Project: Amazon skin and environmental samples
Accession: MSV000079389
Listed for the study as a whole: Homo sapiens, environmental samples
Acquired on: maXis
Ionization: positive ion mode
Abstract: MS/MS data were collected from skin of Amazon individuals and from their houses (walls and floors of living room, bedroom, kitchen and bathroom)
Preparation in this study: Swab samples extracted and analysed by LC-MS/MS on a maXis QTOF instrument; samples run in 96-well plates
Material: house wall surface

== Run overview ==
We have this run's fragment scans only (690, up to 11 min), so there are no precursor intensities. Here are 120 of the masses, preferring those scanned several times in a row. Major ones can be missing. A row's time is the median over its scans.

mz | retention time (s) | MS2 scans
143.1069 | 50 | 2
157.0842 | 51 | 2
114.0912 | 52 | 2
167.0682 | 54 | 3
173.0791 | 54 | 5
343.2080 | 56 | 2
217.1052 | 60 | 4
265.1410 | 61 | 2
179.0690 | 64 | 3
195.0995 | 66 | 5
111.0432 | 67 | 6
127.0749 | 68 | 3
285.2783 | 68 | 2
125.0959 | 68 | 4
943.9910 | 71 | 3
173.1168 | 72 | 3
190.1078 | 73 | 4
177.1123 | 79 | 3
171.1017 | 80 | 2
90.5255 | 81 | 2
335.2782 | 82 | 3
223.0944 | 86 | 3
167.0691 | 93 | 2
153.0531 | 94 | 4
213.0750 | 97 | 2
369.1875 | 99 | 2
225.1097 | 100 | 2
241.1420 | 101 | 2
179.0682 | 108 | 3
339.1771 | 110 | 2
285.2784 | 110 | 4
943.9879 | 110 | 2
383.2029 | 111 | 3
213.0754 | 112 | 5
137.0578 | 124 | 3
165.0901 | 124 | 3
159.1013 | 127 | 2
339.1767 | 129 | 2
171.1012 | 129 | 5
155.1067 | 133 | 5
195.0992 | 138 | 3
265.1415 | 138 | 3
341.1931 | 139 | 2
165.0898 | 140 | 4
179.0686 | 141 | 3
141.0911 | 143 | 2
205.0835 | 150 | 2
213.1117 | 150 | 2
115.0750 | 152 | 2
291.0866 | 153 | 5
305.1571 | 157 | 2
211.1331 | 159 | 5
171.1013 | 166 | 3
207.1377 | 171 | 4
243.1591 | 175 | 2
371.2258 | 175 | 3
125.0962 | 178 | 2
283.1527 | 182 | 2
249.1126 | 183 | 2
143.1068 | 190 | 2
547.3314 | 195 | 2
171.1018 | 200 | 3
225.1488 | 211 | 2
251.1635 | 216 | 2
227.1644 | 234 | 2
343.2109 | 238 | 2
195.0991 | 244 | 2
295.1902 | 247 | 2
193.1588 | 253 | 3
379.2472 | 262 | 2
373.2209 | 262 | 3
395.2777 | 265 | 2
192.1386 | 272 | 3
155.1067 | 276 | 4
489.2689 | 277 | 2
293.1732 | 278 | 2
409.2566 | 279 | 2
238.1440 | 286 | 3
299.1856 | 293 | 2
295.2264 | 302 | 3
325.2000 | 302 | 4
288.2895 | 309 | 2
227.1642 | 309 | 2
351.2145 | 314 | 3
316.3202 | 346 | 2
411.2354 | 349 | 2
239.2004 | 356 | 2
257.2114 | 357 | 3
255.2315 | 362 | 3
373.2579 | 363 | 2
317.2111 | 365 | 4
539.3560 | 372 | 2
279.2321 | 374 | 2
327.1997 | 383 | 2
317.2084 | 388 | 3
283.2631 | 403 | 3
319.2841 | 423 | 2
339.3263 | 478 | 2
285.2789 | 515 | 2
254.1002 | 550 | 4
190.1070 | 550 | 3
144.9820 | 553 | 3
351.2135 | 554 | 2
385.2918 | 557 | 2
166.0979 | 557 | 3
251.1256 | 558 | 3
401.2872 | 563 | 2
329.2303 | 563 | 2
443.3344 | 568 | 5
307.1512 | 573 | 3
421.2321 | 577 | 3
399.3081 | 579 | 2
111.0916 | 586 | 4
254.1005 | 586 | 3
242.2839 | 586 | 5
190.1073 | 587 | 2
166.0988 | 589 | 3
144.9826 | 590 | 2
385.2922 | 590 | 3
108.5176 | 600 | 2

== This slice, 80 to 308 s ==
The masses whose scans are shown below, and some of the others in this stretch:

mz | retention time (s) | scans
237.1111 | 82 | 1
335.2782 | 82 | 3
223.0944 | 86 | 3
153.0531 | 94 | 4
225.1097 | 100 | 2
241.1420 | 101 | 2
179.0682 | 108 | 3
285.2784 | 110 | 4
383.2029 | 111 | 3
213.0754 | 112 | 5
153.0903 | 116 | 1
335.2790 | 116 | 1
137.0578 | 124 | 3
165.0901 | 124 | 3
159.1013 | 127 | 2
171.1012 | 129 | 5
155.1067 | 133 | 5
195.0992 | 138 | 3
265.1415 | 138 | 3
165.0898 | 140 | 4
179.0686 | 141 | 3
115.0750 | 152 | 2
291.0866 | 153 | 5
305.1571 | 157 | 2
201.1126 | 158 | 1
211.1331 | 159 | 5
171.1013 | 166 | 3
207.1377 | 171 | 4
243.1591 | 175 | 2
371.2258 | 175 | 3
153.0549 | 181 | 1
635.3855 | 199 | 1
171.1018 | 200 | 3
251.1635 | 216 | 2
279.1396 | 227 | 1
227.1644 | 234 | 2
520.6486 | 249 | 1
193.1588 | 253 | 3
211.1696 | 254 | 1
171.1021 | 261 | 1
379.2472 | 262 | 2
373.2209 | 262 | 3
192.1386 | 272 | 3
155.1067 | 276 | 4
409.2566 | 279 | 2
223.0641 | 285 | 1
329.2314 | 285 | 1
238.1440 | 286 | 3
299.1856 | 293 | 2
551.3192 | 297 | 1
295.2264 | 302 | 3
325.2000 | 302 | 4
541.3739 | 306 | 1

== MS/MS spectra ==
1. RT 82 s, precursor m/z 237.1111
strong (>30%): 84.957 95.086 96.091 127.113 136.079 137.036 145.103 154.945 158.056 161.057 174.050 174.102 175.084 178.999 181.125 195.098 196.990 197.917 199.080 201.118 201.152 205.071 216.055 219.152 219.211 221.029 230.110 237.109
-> Mass differences fit C2H8NO4P to 96.091. Fragments with one fitting formula: 174.102 C10H12N3+, 95.086 C7H11+.

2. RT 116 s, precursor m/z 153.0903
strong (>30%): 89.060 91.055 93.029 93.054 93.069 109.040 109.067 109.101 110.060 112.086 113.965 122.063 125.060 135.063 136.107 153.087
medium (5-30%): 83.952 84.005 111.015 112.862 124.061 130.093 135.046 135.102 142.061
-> Ion formula probably C9H13O2+. This scan alone may not settle the call.

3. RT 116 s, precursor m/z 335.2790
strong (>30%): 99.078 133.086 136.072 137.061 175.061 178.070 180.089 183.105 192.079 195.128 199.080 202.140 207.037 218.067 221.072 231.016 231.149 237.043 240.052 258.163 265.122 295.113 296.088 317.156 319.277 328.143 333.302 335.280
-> Ion formula probably C18H39O5+. The call may need more than this one scan. Some main peaks are unassigned, so the spectrum may be mixed.

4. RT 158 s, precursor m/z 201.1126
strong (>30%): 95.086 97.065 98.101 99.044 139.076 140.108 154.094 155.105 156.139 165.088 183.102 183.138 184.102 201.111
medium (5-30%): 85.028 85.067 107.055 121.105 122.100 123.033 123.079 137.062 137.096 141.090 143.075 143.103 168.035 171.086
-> Composition C10H17O4+; not identified further. Some main peaks are unassigned, so the spectrum may be mixed.

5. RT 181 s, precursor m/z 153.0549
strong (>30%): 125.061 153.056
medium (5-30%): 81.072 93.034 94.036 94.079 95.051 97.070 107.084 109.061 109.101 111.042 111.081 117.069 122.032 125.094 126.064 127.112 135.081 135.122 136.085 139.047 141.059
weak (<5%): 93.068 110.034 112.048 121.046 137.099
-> Composition C8H9O3+; not identified further.

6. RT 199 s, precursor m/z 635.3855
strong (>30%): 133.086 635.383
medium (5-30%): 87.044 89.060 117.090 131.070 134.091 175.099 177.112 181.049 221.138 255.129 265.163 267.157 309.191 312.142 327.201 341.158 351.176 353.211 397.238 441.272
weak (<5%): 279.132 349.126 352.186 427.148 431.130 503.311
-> [M+H]+ of C28H58O15, probably HO-PEG14-OH, OCCOCCOCCOCCOCCOCCOCCOCCOCCOCCOCCOCCOCCOCCO. (p = 0.85). Likely class: Organooxygen compounds.
Ranked candidates for C28H58O15 [M+H]+: HO-PEG14-OH, OCCOCCOCCOCCOCCOCCOCCOCCOCCOCCOCCOCCOCCOCCO, p=0.85; not listed, p=0.15
Peaks: 87.044 C4H7O2+; 89.060 C4H9O2+ (*CCOCCO); 131.070 C6H11O3+; 133.086 C6H13O3+ (*CCOCCOCCO); 177.112 C8H17O4+ (*CCOCCOCCOCCO); 181.049 C9H9O4+; 221.138 C10H21O5+ (*CCOCCOCCOCCOCCO); 309.191 C14H29O7+ (*CCOCCOCCOCCOCCOCCOCCO); 327.201 C14H31O8+ (*OCCOCCOCCOCCOCCOCCOCCO); 341.158 C17H25O7+; 441.272 C20H41O10+ (*CCOCCOCCOCCOCCOCCOCCOCCOCCOCCO); 635.383 C28H59O15+ (precursor)

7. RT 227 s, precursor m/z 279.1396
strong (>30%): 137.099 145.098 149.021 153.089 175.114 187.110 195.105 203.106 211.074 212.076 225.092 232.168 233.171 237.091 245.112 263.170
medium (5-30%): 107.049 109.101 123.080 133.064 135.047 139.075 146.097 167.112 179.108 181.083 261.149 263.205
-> Fragments with one fitting formula: 109.101 C8H13+.

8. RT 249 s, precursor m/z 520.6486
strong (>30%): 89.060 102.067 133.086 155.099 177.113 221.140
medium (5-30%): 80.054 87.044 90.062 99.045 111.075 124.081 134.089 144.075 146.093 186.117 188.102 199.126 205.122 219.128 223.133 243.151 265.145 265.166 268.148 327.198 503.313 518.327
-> Fragments with one fitting formula: 133.086 C6H13O3+, 99.045 C5H7O2+, 89.060 C4H9O2+, 87.044 C4H7O2+.

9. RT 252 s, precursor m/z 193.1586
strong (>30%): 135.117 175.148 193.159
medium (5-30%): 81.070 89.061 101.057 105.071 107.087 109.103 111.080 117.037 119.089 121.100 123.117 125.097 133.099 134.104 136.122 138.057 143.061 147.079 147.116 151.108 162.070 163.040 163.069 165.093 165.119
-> Composition C13H21O+; not identified further. (p = 1.00).
Ranked candidates for C13H20O [M+H]+: Ionone, CC(=O)C=CC1C(C)=CCCC1(C)C, p=0.23; beta-ionone, CC(=O)C=CC1=C(C)CCCC1(C)C, p=0.16; pseudoionone, CC(=O)C=CC=C(C)CCC=C(C)C, p=0.07; 1-methyl-9-propan-2-ylidenebicyclo[3.3.1]nonan-2-one, CC(C)=C1C2CCCC1(C)C(=O)CC2, p=0.05; not listed, p=0.49
Peaks: 81.070 C6H9+; 105.071 C8H9+ loss of C5H12O; 107.087 C8H11+ loss of C5H10O; 111.080 C7H11O+ loss of C6H10; 121.100 C9H13+ loss of C4H8O; 123.117 C9H15+ loss of C4H6O; 125.097 C8H13O+ loss of C5H8; 135.117 C10H15+ loss of C3H6O; 147.116 C11H15+ loss of C2H6O; 175.148 C13H19+ loss of H2O; 193.159 C13H21O+ (precursor)

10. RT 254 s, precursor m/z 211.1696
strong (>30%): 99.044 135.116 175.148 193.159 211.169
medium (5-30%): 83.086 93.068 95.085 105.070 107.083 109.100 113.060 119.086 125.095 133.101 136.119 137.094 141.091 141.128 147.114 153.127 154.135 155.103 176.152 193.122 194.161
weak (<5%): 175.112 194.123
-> Ion C13H23O2+, likely [M+H]+ of C13H22O2; structure open. (p = 0.91).
Peaks: 83.086 C6H11+; 95.085 C7H11+; 99.044 C5H7O2+; 105.070 C8H9+; 113.060 C6H9O2+ loss of C7H14; 133.101 C10H13+; 135.116 C10H15+ loss of C3H8O2; 141.091 C8H13O2+ loss of C5H10; 141.128 C9H17O+ loss of C4H6O; 153.127 C10H17O+ loss of C3H6O; 175.148 C13H19+ loss of 2 H2O; 193.159 C13H21O+ loss of H2O; 211.169 C13H23O2+ (precursor)

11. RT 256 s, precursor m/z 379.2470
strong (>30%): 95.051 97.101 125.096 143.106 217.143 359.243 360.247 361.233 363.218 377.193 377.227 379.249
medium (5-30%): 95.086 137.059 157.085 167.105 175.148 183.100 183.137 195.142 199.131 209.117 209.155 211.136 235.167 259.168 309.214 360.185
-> Ion formula probably C22H35O5+. This scan alone may not settle the call.

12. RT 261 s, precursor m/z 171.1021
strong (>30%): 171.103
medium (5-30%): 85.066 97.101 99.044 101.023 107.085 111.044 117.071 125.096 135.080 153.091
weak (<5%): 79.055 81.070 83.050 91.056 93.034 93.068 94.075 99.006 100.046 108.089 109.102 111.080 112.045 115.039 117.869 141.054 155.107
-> Composition C9H15O3+; not identified further. May be an in-source fragment. (p = 1.00).
Peaks: 79.055 C6H7+ loss of C3H8O3; 81.070 C6H9+ loss of C3H6O3; 83.050 C5H7O+ loss of C4H8O2; 85.066 C5H9O+ loss of C4H6O2; 93.034 C6H5O+; 97.101 C7H13+ loss of C2H2O3; 99.044 C5H7O2+ loss of C4H8O; 101.023 C4H5O3+ loss of C5H10; 107.085 C8H11+ loss of CH2O2 + H2O; 109.102 C8H13+ loss of CH2O3; 111.044 C6H7O2+ loss of C3H8O; 111.080 C7H11O+ loss of C2H4O2; 115.039 C5H7O3+ loss of C4H8; 125.096 C8H13O+ loss of CH2O2; 135.080 C9H11O+ loss of 2 H2O; 141.054 C7H9O3+ loss of C2H6; 153.091 C9H13O2+ loss of H2O; 171.103 C9H15O3+ (precursor)

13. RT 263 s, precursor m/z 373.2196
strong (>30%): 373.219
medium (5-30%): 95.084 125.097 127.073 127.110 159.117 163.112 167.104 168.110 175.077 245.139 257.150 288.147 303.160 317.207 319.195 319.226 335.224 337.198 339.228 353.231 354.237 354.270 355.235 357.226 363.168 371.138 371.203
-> Ion formula probably C20H31F2O4+. Another ion of the same compound would help confirm this.

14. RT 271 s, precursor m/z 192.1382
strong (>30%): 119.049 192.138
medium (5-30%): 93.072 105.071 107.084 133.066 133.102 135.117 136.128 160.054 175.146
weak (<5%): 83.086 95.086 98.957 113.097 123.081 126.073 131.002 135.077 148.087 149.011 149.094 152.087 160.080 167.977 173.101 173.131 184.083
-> Composition C12H18NO+; not identified further. (p = 1.00).
Peaks: 83.086 C6H11+; 95.086 C7H11+ loss of C5H7NO; 105.071 C8H9+ loss of C4H9NO; 113.097 C7H13O+ loss of C5H5N; 119.049 C8H7O+ loss of C4H11N; 123.081 C8H11O+ loss of C4H7N; 133.066 C9H9O+ loss of C3H9N; 133.102 C10H13+ loss of C2H5NO; 135.117 C10H15+ loss of C2H3NO; 192.138 C12H18NO+ (precursor)

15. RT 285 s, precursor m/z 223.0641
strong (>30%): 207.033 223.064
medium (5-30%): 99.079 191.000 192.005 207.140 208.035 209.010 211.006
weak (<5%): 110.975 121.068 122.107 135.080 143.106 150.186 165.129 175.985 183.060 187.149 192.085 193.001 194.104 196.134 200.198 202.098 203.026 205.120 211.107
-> Not annotated.

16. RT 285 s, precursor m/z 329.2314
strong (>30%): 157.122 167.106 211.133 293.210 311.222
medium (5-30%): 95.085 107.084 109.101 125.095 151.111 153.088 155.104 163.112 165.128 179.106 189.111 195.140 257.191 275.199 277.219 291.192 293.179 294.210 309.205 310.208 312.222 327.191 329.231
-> Ion C18H33O5+, likely [M+H]+ of C18H32O5; structure open. (p = 0.78).
Peaks: 95.085 C7H11+; 109.101 C8H13+; 125.095 C8H13O+; 151.111 C10H15O+; 157.122 C9H17O2+; 163.112 C11H15O+; 165.128 C11H17O+; 167.106 C10H15O2+; 179.106 C11H15O2+; 189.111 C9H17O4+; 211.133 C12H19O3+; 257.191 C18H25O+; 275.199 C18H27O2+ loss of 3 H2O; 293.210 C18H29O3+ loss of 2 H2O; 311.222 C18H31O4+ loss of H2O; 329.231 C18H33O5+ (precursor)

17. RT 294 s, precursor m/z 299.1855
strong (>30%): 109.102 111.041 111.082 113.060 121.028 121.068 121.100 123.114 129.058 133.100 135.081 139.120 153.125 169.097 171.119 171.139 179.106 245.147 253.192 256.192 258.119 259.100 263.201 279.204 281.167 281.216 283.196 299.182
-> Ion formula probably C16H27O5+. This scan alone may not settle the call. Some main peaks are unassigned, so the spectrum may be mixed.

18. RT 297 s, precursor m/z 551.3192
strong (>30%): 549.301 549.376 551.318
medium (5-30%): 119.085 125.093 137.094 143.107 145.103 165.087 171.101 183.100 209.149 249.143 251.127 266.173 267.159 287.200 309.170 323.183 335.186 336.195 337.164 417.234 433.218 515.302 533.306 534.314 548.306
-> Mass differences fit H2O to 533.306. Fragments with one fitting formula: 119.085 C9H11+.

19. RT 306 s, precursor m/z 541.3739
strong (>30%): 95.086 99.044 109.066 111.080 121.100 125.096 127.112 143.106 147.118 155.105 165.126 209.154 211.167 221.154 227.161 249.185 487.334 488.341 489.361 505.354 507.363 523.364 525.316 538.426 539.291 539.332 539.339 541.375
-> Ion formula probably C30H53O8+.

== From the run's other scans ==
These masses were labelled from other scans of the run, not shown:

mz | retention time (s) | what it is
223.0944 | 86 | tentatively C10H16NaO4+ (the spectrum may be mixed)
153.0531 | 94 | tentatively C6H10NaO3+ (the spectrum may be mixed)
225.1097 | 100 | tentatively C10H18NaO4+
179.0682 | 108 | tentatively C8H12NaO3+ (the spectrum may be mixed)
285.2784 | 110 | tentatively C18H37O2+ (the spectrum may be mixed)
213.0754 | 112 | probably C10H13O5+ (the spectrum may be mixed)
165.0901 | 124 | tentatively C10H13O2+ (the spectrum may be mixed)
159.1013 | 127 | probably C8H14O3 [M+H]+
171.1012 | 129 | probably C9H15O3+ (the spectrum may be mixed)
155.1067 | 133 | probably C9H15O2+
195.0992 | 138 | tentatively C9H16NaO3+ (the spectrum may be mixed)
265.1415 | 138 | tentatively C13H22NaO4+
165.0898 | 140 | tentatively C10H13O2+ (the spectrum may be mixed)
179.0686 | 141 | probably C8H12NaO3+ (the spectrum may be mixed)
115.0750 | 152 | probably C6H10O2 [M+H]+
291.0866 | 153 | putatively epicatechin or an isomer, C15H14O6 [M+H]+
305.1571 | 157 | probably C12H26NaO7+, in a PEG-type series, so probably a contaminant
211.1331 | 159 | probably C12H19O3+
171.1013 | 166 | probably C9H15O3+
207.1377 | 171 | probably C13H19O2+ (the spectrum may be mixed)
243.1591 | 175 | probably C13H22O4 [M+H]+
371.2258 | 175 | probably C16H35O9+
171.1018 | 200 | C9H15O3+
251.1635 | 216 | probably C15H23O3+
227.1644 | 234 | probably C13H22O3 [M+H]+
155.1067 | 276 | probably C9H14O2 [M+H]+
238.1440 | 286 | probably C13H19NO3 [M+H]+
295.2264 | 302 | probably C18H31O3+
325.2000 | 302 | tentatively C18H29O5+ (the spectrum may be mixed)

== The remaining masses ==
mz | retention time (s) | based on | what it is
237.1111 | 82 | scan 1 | unknown
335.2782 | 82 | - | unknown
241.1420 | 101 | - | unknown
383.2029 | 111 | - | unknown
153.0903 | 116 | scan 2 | tentatively C9H13O2+
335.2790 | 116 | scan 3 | tentatively C18H39O5+ (the spectrum may be mixed)
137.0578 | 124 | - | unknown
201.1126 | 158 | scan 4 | probably C10H17O4+ (the spectrum may be mixed)
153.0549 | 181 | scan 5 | probably C8H9O3+
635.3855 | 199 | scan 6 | likely HO-PEG14-OH, C28H58O15 [M+H]+, usually a lab contaminant
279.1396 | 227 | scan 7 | unknown
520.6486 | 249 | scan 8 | unknown
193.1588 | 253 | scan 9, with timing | probably [M+H-H2O]+ of the molecule that gives 211.1696 (C13H22O2)
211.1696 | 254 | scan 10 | probably C13H22O2 [M+H]+
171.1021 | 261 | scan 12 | C9H15O3+
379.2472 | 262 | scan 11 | tentatively C22H35O5+
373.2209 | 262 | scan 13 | tentatively C20H31F2O4+
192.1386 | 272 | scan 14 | C12H18NO+
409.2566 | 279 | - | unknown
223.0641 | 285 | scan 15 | unknown
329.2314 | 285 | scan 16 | probably C18H32O5 [M+H]+
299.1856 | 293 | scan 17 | tentatively C16H27O5+ (the spectrum may be mixed)
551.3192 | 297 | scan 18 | unknown
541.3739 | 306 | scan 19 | tentatively C30H53O8+

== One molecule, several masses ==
- At 254 s, 2 masses probably come from one molecule, C13H22O2: 211.1696 [M+H]+ and 193.1588 [M+H-H2O]+.